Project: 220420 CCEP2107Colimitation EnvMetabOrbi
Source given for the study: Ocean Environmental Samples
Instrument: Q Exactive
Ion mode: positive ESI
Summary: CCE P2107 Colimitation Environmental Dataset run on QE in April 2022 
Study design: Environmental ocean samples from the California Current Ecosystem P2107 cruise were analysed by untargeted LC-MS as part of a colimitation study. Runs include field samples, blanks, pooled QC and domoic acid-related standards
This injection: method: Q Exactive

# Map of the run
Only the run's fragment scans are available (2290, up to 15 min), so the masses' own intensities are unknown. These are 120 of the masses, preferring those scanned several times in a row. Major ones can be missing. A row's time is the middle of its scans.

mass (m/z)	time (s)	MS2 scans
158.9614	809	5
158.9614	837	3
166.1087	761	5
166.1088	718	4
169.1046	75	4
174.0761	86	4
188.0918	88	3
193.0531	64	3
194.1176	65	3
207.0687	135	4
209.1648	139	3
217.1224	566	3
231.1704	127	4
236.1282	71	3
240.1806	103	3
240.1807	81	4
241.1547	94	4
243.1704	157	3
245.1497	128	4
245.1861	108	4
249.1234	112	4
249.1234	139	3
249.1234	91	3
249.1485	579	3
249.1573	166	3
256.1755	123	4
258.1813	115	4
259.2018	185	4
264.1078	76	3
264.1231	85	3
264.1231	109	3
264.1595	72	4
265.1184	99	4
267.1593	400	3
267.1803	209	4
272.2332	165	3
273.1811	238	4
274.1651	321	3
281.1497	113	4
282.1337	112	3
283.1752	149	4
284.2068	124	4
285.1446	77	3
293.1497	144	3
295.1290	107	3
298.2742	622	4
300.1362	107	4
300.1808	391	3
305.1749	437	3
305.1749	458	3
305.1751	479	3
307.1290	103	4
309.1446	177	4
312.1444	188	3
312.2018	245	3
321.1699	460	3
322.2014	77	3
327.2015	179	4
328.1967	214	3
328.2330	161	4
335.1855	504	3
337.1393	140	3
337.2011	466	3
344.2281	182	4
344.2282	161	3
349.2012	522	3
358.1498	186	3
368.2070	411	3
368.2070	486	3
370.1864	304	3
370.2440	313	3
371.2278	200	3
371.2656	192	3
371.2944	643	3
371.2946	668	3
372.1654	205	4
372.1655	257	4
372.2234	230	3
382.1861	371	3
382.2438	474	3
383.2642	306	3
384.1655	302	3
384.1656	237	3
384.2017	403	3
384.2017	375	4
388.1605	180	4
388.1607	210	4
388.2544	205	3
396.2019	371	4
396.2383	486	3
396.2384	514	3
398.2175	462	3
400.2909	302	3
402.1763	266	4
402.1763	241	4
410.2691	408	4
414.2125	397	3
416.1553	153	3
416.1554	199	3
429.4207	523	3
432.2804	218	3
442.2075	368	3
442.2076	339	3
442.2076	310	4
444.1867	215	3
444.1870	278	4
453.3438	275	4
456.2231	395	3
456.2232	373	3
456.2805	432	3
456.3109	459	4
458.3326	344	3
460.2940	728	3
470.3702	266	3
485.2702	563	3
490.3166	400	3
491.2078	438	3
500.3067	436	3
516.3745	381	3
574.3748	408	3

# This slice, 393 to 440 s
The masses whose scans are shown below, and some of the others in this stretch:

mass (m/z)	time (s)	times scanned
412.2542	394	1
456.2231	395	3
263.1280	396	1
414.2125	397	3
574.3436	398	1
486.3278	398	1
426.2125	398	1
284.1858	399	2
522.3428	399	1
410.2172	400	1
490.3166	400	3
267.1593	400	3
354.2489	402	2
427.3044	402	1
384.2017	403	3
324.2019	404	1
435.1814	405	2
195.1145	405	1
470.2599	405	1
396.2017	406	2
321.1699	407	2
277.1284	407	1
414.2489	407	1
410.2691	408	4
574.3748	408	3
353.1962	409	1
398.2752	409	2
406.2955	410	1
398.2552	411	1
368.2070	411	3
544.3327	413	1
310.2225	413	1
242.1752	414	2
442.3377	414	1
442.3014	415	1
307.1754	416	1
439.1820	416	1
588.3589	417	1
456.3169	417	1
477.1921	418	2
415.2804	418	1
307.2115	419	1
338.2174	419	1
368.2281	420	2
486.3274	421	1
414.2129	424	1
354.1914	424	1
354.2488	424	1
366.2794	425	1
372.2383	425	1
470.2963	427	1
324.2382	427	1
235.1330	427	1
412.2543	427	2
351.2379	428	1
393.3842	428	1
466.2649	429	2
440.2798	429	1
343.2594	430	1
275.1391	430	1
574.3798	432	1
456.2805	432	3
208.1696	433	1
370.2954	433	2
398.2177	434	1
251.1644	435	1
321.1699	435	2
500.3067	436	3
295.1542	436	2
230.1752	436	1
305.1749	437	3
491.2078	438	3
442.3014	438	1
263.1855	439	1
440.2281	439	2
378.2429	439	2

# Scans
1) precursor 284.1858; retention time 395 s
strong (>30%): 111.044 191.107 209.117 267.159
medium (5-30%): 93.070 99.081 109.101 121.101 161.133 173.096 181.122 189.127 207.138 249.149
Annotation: Ion C15H26NO4+, likely [M+NH4]+ of C15H22O4; structure open. Estimated probability 1.00.
Annotated peaks: 267.159 C15H23O4+ (NH3 lost); 249.149 C15H21O3+ (H2O + NH3 lost); 209.117 C12H17O3+ (C3H9NO lost); 207.138 C13H19O2+ (C2H7NO2 lost); 191.107 C12H15O2+; 189.127 C13H17O+; 181.122 C11H17O2+; 173.096 C12H13O+; 161.133 C12H17+; 121.101 C9H13+; 111.044 C6H7O2+; 109.101 C8H13+; 99.081 C6H11O+; 93.070 C7H9+

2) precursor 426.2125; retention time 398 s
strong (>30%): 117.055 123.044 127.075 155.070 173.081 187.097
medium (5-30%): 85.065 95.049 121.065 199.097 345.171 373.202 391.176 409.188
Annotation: Ion C21H32NO8+, likely [M+NH4]+ of C21H28O8; structure open. This scan alone may not settle the call. Estimated probability 0.91.
Annotated peaks: 391.176 C21H27O7+ (H2O + NH3 lost); 345.171 C20H25O5+; 199.097 C10H15O4+; 187.097 C9H15O4+; 173.081 C8H13O4+; 155.070 C8H11O3+; 127.075 C7H11O2+; 123.044 C7H7O2+; 121.065 C8H9O+; 117.055 C5H9O3+; 95.049 C6H7O+; 85.065 C5H9O+

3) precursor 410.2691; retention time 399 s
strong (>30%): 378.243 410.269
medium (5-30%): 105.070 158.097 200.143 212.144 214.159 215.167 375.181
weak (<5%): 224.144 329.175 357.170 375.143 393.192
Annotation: Tentatively COC(=O)C=C1CCC2C3CC=C4C=C(N5CCCC5)CCC4(C)C3C(=O)CC12C or a related isomer (C26H35NO3, [M+H]+). Estimated probability 0.50.
Annotated peaks: 410.269 C26H36NO3+ (precursor); 378.243 C25H32NO2+ (CH4O lost); 224.144 C16H18N+; 215.167 C15H21N+•; 214.159 C15H20N+; 212.144 C15H18N+; 200.143 C14H18N+; 158.097 C11H12N+; 105.070 C8H9+
Structure candidates for C26H35NO3 [M+H]+, most likely first: COC(=O)C=C1CCC2C3CC=C4C=C(N5CCCC5)CCC4(C)C3C(=O)CC12C 16%; other 84%

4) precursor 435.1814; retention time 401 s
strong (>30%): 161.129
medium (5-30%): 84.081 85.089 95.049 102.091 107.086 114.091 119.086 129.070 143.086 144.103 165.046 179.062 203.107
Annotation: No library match. Formula: undetermined. By mass alone: 161.129 C7H17N2O2+, 143.086 C11H11+, 129.070 C10H9+, 119.086 C9H11+, 114.091 C6H12NO+, 107.086 C8H11+, 102.091 C5H12NO+, 95.049 C6H7O+, 84.081 C5H10N+. Often a marker: 84.081 (lysine or pipecolate immonium); isomers are possible.

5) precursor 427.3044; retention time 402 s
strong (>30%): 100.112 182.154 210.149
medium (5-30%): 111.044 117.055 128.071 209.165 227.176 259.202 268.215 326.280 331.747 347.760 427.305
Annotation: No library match. Formula: undetermined. By mass alone: 128.071 C6H10NO2+, 117.055 C5H9O3+, 111.044 C6H7O2+, 100.112 C6H14N+.

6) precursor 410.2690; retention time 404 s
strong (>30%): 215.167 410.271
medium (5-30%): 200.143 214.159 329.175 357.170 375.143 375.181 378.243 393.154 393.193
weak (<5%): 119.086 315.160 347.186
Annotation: Tentatively COC(=O)C=C1CCC2C3CC=C4C=C(N5CCCC5)CCC4(C)C3C(=O)CC12C or a related isomer (C26H35NO3, [M+H]+). Estimated probability 0.51.
Annotated peaks: 410.271 C26H36NO3+ (precursor); 378.243 C25H32NO2+ (CH4O lost); 215.167 C15H21N+•; 214.159 C15H20N+; 200.143 C14H18N+; 119.086 C9H11+
Structure candidates for C26H35NO3 [M+H]+, most likely first: COC(=O)C=C1CCC2C3CC=C4C=C(N5CCCC5)CCC4(C)C3C(=O)CC12C 16%; other 84%

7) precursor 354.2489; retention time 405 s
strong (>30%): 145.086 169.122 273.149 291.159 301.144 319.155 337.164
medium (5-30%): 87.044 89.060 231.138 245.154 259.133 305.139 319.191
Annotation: Ion C16H36NO7+, likely [M+NH4]+ of C16H32O7; structure open. Some main peaks are unassigned, so the spectrum may be mixed.

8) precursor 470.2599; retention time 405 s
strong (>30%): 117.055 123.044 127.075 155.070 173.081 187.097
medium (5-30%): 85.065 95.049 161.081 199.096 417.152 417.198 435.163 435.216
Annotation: Best ion formula, uncertain: C20H40NO11+. Estimated probability 0.54.
Annotated peaks: 199.096 C10H15O4+; 187.097 C9H15O4+; 173.081 C8H13O4+; 161.081 C7H13O4+; 155.070 C8H11O3+; 127.075 C7H11O2+; 123.044 C7H7O2+; 117.055 C5H9O3+; 95.049 C6H7O+; 85.065 C5H9O+

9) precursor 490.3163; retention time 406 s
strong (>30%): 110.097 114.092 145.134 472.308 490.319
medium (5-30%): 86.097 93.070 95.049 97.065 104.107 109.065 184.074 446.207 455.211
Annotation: Best ion formula, uncertain: C28H44NO6+. Estimated probability 0.81.
Annotated peaks: 490.319 C28H44NO6+ (precursor); 114.092 C6H12NO+; 110.097 C7H12N+; 109.065 C7H9O+; 104.107 C5H14NO+; 97.065 C6H9O+; 95.049 C6H7O+; 93.070 C7H9+; 86.097 C5H12N+

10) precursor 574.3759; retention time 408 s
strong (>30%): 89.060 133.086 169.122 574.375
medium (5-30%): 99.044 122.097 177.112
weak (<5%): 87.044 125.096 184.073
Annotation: Best ion formula, uncertain: C33H52NO7+. This scan alone may not settle the call. Estimated probability 0.56.
Annotated peaks: 574.375 C33H52NO7+ (precursor); 169.122 C10H17O2+; 125.096 C8H13O+; 122.097 C8H12N+; 99.044 C5H7O2+; 87.044 C4H7O2+

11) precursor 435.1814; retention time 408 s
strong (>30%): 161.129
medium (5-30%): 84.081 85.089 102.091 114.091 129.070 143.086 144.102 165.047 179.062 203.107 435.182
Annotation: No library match. Formula: undetermined. By mass alone: 161.129 C7H17N2O2+, 144.102 C7H14NO2+, 143.086 C11H11+, 129.070 C10H9+, 114.091 C6H12NO+, 102.091 C5H12NO+, 84.081 C5H10N+. Often a marker: 84.081 (lysine or pipecolate immonium); isomers are possible.

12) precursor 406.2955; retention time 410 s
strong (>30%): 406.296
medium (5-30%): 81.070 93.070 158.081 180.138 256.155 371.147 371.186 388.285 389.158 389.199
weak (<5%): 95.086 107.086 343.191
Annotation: Ion C24H40NO4+, likely [M+H]+ of C24H39NO4; structure open. Estimated probability 0.76.
Annotated peaks: 406.296 C24H40NO4+ (precursor); 388.285 C24H38NO3+ (H2O lost); 256.155 C13H22NO4+; 180.138 C11H18NO+; 158.081 C7H12NO3+; 107.086 C8H11+; 95.086 C7H11+; 93.070 C7H9+; 81.070 C6H9+

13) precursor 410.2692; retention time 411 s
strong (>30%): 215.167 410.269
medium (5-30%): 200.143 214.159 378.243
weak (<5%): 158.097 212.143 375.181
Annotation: Ion C26H36NO3+, likely [M+H]+ of C26H35NO3; structure open. Estimated probability 0.76.
Annotated peaks: 410.269 C26H36NO3+ (precursor); 378.243 C25H32NO2+ (CH4O lost); 215.167 C15H21N+•; 214.159 C15H20N+; 212.143 C15H18N+; 200.143 C14H18N+; 158.097 C11H12N+
Structure candidates for C26H35NO3 [M+H]+, most likely first: COC(=O)C=C1CCC2C3CC=C4C=C(N5CCCC5)CCC4(C)C3C(=O)CC12C 16%; other 84%

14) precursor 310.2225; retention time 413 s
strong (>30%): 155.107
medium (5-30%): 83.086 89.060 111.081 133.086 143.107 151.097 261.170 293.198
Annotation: Ion C14H32NO6+, likely [M+NH4]+ of C14H28O6; structure open. Estimated probability 0.99. Likely class: Fatty Acyls.
Annotated peaks: 261.170 C13H25O5+; 155.107 C9H15O2+; 151.097 C6H15O4+; 143.107 C8H15O2+; 133.086 C6H13O3+; 111.081 C7H11O+; 89.060 C4H9O2+; 83.086 C6H11+

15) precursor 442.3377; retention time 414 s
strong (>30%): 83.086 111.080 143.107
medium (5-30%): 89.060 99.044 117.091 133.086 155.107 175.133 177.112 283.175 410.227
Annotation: Ion C21H48NO8+, likely [M+NH4]+ of C21H44O8; structure open. Estimated probability 0.96.
Annotated peaks: 283.175 C12H27O7+; 177.112 C8H17O4+; 175.133 C9H19O3+; 155.107 C9H15O2+; 143.107 C8H15O2+; 133.086 C6H13O3+; 117.091 C6H13O2+; 111.080 C7H11O+; 99.044 C5H7O2+; 89.060 C4H9O2+; 83.086 C6H11+

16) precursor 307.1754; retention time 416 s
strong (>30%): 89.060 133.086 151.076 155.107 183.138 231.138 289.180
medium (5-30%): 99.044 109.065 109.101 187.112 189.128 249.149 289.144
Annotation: Best ion formula, uncertain: C14H27O7+. This ion alone may not settle the call. Estimated probability 0.64.
Annotated peaks: 189.128 C13H17O+; 187.112 C13H15O+; 183.138 C11H19O2+; 155.107 C9H15O2+; 151.076 C9H11O2+; 133.086 C6H13O3+; 109.101 C8H13+; 109.065 C7H9O+; 99.044 C5H7O2+; 89.060 C4H9O2+

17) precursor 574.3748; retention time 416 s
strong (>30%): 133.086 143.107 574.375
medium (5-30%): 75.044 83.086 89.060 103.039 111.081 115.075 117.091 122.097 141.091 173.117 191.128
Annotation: Best ion formula, uncertain: C33H52NO7+. Estimated probability 0.72.
Annotated peaks: 574.375 C33H52NO7+ (precursor); 191.128 C9H19O4+; 173.117 C9H17O3+; 143.107 C8H15O2+; 141.091 C8H13O2+; 122.097 C8H12N+; 117.091 C6H13O2+; 115.075 C6H11O2+; 111.081 C7H11O+; 103.039 C4H7O3+; 83.086 C6H11+; 75.044 C3H7O2+

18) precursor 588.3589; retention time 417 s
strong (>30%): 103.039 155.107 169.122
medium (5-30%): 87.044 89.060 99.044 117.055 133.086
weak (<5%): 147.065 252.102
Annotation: Ion C26H54NO13+, likely [M+NH4]+ of C26H50O13; structure open. Estimated probability 0.97.
Annotated peaks: 252.102 C16H14NO2+; 169.122 C10H17O2+; 155.107 C9H15O2+; 147.065 C6H11O4+; 133.086 C6H13O3+; 117.055 C5H9O3+; 103.039 C4H7O3+; 99.044 C5H7O2+; 89.060 C4H9O2+; 87.044 C4H7O2+

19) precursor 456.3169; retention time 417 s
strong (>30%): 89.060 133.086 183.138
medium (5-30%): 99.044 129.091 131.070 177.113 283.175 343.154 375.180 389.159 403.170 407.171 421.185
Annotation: Best ion formula, uncertain: C21H46NO9+. Estimated probability 0.53.
Annotated peaks: 283.175 C12H27O7+; 183.138 C11H19O2+; 177.113 C8H17O4+; 133.086 C6H13O3+; 131.070 C6H11O3+; 129.091 C7H13O2+; 99.044 C5H7O2+; 89.060 C4H9O2+

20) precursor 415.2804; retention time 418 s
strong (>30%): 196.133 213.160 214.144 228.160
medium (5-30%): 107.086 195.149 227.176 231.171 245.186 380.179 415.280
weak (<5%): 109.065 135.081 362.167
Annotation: Ion C21H39N2O6+, likely [M+H]+ of C21H38N2O6; structure open. Estimated probability 1.00.
Annotated peaks: 415.280 C21H39N2O6+ (precursor); 245.186 C12H25N2O3+; 231.171 C11H23N2O3+; 228.160 C12H22NO3+; 227.176 C12H23N2O2+; 214.144 C11H20NO3+; 213.160 C11H21N2O2+; 196.133 C11H18NO2+; 195.149 C11H19N2O+; 135.081 C9H11O+; 109.065 C7H9O+; 107.086 C8H11+

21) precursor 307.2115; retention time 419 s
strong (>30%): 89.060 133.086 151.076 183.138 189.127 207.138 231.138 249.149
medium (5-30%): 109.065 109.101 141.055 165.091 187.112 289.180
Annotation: Ion C15H31O6+, likely [M+H]+ of C15H30O6; structure open. Estimated probability 0.91.
Annotated peaks: 207.138 C13H19O2+; 189.127 C13H17O+; 165.091 C10H13O2+; 151.076 C9H11O2+; 141.055 C7H9O3+; 133.086 C6H13O3+; 109.101 C8H13+; 109.065 C7H9O+; 89.060 C4H9O2+

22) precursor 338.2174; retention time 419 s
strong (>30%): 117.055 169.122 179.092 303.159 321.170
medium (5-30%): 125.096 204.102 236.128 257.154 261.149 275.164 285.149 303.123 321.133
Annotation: Composition C15H32NO7+; not identified further.

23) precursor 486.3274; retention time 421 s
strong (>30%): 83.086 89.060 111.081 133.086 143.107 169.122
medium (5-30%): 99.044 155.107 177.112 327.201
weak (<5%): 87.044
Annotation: Ion C22H48NO10+, likely [M+NH4]+ of C22H44O10; structure open. Estimated probability 0.91.
Annotated peaks: 327.201 C14H31O8+; 177.112 C8H17O4+; 169.122 C10H17O2+; 155.107 C9H15O2+; 143.107 C8H15O2+; 133.086 C6H13O3+; 111.081 C7H11O+; 99.044 C5H7O2+; 89.060 C4H9O2+; 87.044 C4H7O2+; 83.086 C6H11+

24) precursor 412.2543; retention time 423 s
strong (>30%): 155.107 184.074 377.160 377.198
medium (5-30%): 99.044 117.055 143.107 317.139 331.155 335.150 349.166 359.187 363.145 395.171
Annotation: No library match. Formula: undetermined. By mass alone: 155.107 C9H15O2+, 143.107 C8H15O2+, 117.055 C5H9O3+, 99.044 C5H7O2+.

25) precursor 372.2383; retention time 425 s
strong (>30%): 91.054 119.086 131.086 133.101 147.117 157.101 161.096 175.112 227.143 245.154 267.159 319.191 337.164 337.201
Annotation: Ion C19H34NO6+, likely [M+NH4]+ of C19H30O6; structure open. Estimated probability 0.97.
Annotated peaks: 337.201 C19H29O5+ (H2O + NH3 lost); 319.191 C19H27O4+ (2 H2O + NH3 lost); 267.159 C15H23O4+; 245.154 C16H21O2+; 227.143 C16H19O+; 175.112 C12H15O+; 161.096 C11H13O+; 157.101 C12H13+; 147.117 C11H15+; 133.101 C10H13+; 131.086 C10H11+; 119.086 C9H11+; 91.054 C7H7+

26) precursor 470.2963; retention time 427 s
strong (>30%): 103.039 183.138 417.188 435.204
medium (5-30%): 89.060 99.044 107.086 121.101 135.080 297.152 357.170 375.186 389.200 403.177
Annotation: Ion C21H44NO10+, likely [M+NH4]+ of C21H40O10; structure open. This scan alone may not settle the call. Estimated probability 0.84.
Annotated peaks: 183.138 C11H19O2+; 135.080 C9H11O+; 121.101 C9H13+; 107.086 C8H11+; 103.039 C4H7O3+; 99.044 C5H7O2+; 89.060 C4H9O2+

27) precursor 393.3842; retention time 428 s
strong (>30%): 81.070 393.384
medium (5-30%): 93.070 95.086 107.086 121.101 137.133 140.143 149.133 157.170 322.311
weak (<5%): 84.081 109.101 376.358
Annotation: Ion C25H49N2O+, likely [M+H]+ of C25H48N2O; structure open. Estimated probability 0.84.
Annotated peaks: 393.384 C25H49N2O+ (precursor); 376.358 C25H46NO+ (NH3 lost); 322.311 C21H40NO+ (C4H9N lost); 157.170 C9H21N2+; 149.133 C11H17+; 140.143 C9H18N+; 137.133 C10H17+; 121.101 C9H13+; 109.101 C8H13+; 107.086 C8H11+; 95.086 C7H11+; 93.070 C7H9+; 84.081 C5H10N+; 81.070 C6H9+

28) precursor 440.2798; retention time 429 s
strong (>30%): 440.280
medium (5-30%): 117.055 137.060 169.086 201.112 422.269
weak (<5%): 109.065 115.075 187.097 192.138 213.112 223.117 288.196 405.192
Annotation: Best ion formula, uncertain: C27H38NO4+. Estimated probability 0.81.
Annotated peaks: 440.280 C27H38NO4+ (precursor); 422.269 C27H36NO3+ (H2O lost); 288.196 C18H26NO2+; 213.112 C11H17O4+; 201.112 C10H17O4+; 192.138 C12H18NO+; 187.097 C9H15O4+; 169.086 C9H13O3+; 137.060 C8H9O2+; 117.055 C5H9O3+; 115.075 C6H11O2+; 109.065 C7H9O+

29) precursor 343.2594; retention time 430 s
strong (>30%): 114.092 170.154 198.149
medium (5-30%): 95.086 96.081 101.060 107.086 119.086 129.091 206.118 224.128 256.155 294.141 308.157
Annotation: Ion C18H35N2O4+, likely [M+H]+ of C18H34N2O4; structure open. Estimated probability 0.95. Likely class: Fatty Acyls.
Annotated peaks: 256.155 C13H22NO4+ (C5H13N lost); 198.149 C11H20NO2+; 170.154 C10H20NO+; 129.091 C7H13O2+; 119.086 C9H11+; 114.092 C6H12NO+; 107.086 C8H11+; 101.060 C5H9O2+; 96.081 C6H10N+; 95.086 C7H11+

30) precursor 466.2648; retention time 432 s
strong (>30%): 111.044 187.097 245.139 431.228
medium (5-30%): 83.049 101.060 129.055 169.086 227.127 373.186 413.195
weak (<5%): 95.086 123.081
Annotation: Ion C21H40NO10+, likely [M+NH4]+ of C21H36O10; structure open. Estimated probability 0.94.
Annotated peaks: 431.228 C21H35O9+ (H2O + NH3 lost); 373.186 C18H29O8+; 245.139 C12H21O5+; 227.127 C12H19O4+; 187.097 C9H15O4+; 169.086 C9H13O3+; 129.055 C6H9O3+; 123.081 C8H11O+; 111.044 C6H7O2+; 101.060 C5H9O2+; 95.086 C7H11+; 83.049 C5H7O+

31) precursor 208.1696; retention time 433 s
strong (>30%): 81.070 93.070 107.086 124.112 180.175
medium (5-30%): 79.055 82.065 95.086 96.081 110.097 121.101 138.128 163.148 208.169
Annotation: Best ion formula, uncertain: C13H22NO+. Estimated probability 0.58.
Annotated peaks: 208.169 C13H22NO+ (precursor); 180.175 C12H22N+ (CO lost); 163.148 C12H19+ (CH3NO lost); 138.128 C9H16N+ (C4H6O lost); 124.112 C8H14N+ (C5H8O lost); 121.101 C9H13+ (C4H9NO lost); 110.097 C7H12N+ (C6H10O lost); 107.086 C8H11+; 96.081 C6H10N+; 95.086 C7H11+; 93.070 C7H9+; 82.065 C5H8N+; 81.070 C6H9+; 79.055 C6H7+

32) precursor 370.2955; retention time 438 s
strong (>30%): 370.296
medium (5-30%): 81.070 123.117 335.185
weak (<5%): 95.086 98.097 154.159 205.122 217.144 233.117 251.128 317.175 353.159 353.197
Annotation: Composition C21H40NO4+; not identified further.

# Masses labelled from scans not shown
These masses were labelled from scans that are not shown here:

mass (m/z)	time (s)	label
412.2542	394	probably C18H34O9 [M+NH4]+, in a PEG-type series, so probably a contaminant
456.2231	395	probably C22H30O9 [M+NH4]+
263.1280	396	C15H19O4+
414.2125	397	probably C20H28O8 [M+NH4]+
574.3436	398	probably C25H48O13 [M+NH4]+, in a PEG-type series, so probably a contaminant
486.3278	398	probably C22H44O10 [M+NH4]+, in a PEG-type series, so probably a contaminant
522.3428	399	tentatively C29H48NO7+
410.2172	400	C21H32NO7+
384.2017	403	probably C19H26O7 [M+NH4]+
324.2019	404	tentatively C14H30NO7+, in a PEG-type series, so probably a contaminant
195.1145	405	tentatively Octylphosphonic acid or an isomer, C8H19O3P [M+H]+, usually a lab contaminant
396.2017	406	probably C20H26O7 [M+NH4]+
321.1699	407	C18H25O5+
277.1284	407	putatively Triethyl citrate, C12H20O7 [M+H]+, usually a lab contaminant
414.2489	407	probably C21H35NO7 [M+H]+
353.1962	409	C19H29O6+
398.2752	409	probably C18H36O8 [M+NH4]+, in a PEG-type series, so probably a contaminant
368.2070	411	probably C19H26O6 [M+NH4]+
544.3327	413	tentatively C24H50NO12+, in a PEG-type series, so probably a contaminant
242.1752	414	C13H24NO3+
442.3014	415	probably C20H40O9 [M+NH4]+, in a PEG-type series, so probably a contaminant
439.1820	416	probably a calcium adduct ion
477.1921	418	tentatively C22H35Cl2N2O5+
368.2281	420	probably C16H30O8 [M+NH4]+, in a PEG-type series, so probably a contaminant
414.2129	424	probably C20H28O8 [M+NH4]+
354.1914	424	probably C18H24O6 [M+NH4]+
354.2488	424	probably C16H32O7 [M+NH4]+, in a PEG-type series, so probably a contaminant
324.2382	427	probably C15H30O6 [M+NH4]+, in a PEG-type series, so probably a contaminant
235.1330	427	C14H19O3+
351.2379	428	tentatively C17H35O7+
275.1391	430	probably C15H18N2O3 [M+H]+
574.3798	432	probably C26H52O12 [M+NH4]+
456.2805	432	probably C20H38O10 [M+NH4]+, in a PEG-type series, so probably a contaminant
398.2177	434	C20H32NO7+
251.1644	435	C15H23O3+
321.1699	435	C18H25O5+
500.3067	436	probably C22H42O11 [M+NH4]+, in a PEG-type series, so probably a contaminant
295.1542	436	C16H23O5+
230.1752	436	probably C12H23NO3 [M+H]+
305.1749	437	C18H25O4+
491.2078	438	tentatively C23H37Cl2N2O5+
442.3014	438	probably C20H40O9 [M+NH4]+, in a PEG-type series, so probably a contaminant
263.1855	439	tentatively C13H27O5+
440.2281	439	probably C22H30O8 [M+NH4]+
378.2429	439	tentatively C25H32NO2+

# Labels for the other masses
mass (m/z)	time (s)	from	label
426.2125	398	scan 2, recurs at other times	probably C21H28O8 [M+NH4]+ (perhaps background, or a peak's tail)
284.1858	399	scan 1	probably C15H22O4 [M+NH4]+
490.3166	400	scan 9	tentatively C28H44NO6+
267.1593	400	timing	probably [M+H]+ of the molecule that gives 284.1858 (C15H22O4)
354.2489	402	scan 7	probably C16H32O7 [M+NH4]+ (the spectrum may be mixed), in a PEG-type series, so probably a contaminant
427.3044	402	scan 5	unknown
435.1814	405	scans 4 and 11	unknown
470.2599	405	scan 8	tentatively C20H40NO11+
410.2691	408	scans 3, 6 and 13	tentatively COC(=O)C=C1CCC2C3CC=C4C=C(N5CCCC5)CCC4(C)C3C(=O)CC12C or an isomer, C26H35NO3 [M+H]+
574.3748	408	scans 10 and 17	tentatively C33H52NO7+
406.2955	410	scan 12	probably C24H39NO4 [M+H]+
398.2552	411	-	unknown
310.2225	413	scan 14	probably C14H28O6 [M+NH4]+, in a PEG-type series, so probably a contaminant
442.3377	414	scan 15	probably C21H44O8 [M+NH4]+
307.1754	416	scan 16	tentatively C14H27O7+
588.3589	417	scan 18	probably C26H50O13 [M+NH4]+, in a PEG-type series, so probably a contaminant
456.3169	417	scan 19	tentatively C21H46NO9+, in a PEG-type series, so probably a contaminant
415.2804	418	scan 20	probably C21H38N2O6 [M+H]+
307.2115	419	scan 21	probably C15H30O6 [M+H]+
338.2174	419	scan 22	probably C15H32NO7+
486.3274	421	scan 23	probably C22H44O10 [M+NH4]+, in a PEG-type series, so probably a contaminant
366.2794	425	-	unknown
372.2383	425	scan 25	probably C19H30O6 [M+NH4]+
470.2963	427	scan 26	probably C21H40O10 [M+NH4]+, in a PEG-type series, so probably a contaminant
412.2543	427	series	probably an ethoxylated polymer, one of a series 44.026 Da apart in neutral mass
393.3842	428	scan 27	probably C25H48N2O [M+H]+
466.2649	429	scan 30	probably C21H36O10 [M+NH4]+
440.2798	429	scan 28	tentatively C27H38NO4+
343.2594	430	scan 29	probably C18H34N2O4 [M+H]+
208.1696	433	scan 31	tentatively C13H22NO+
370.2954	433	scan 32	probably C21H40NO4+

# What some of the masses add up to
- At 399 s, 2 masses probably come from one molecule, C15H22O4: 284.1858 [M+NH4]+ and 267.1593 [M+H]+.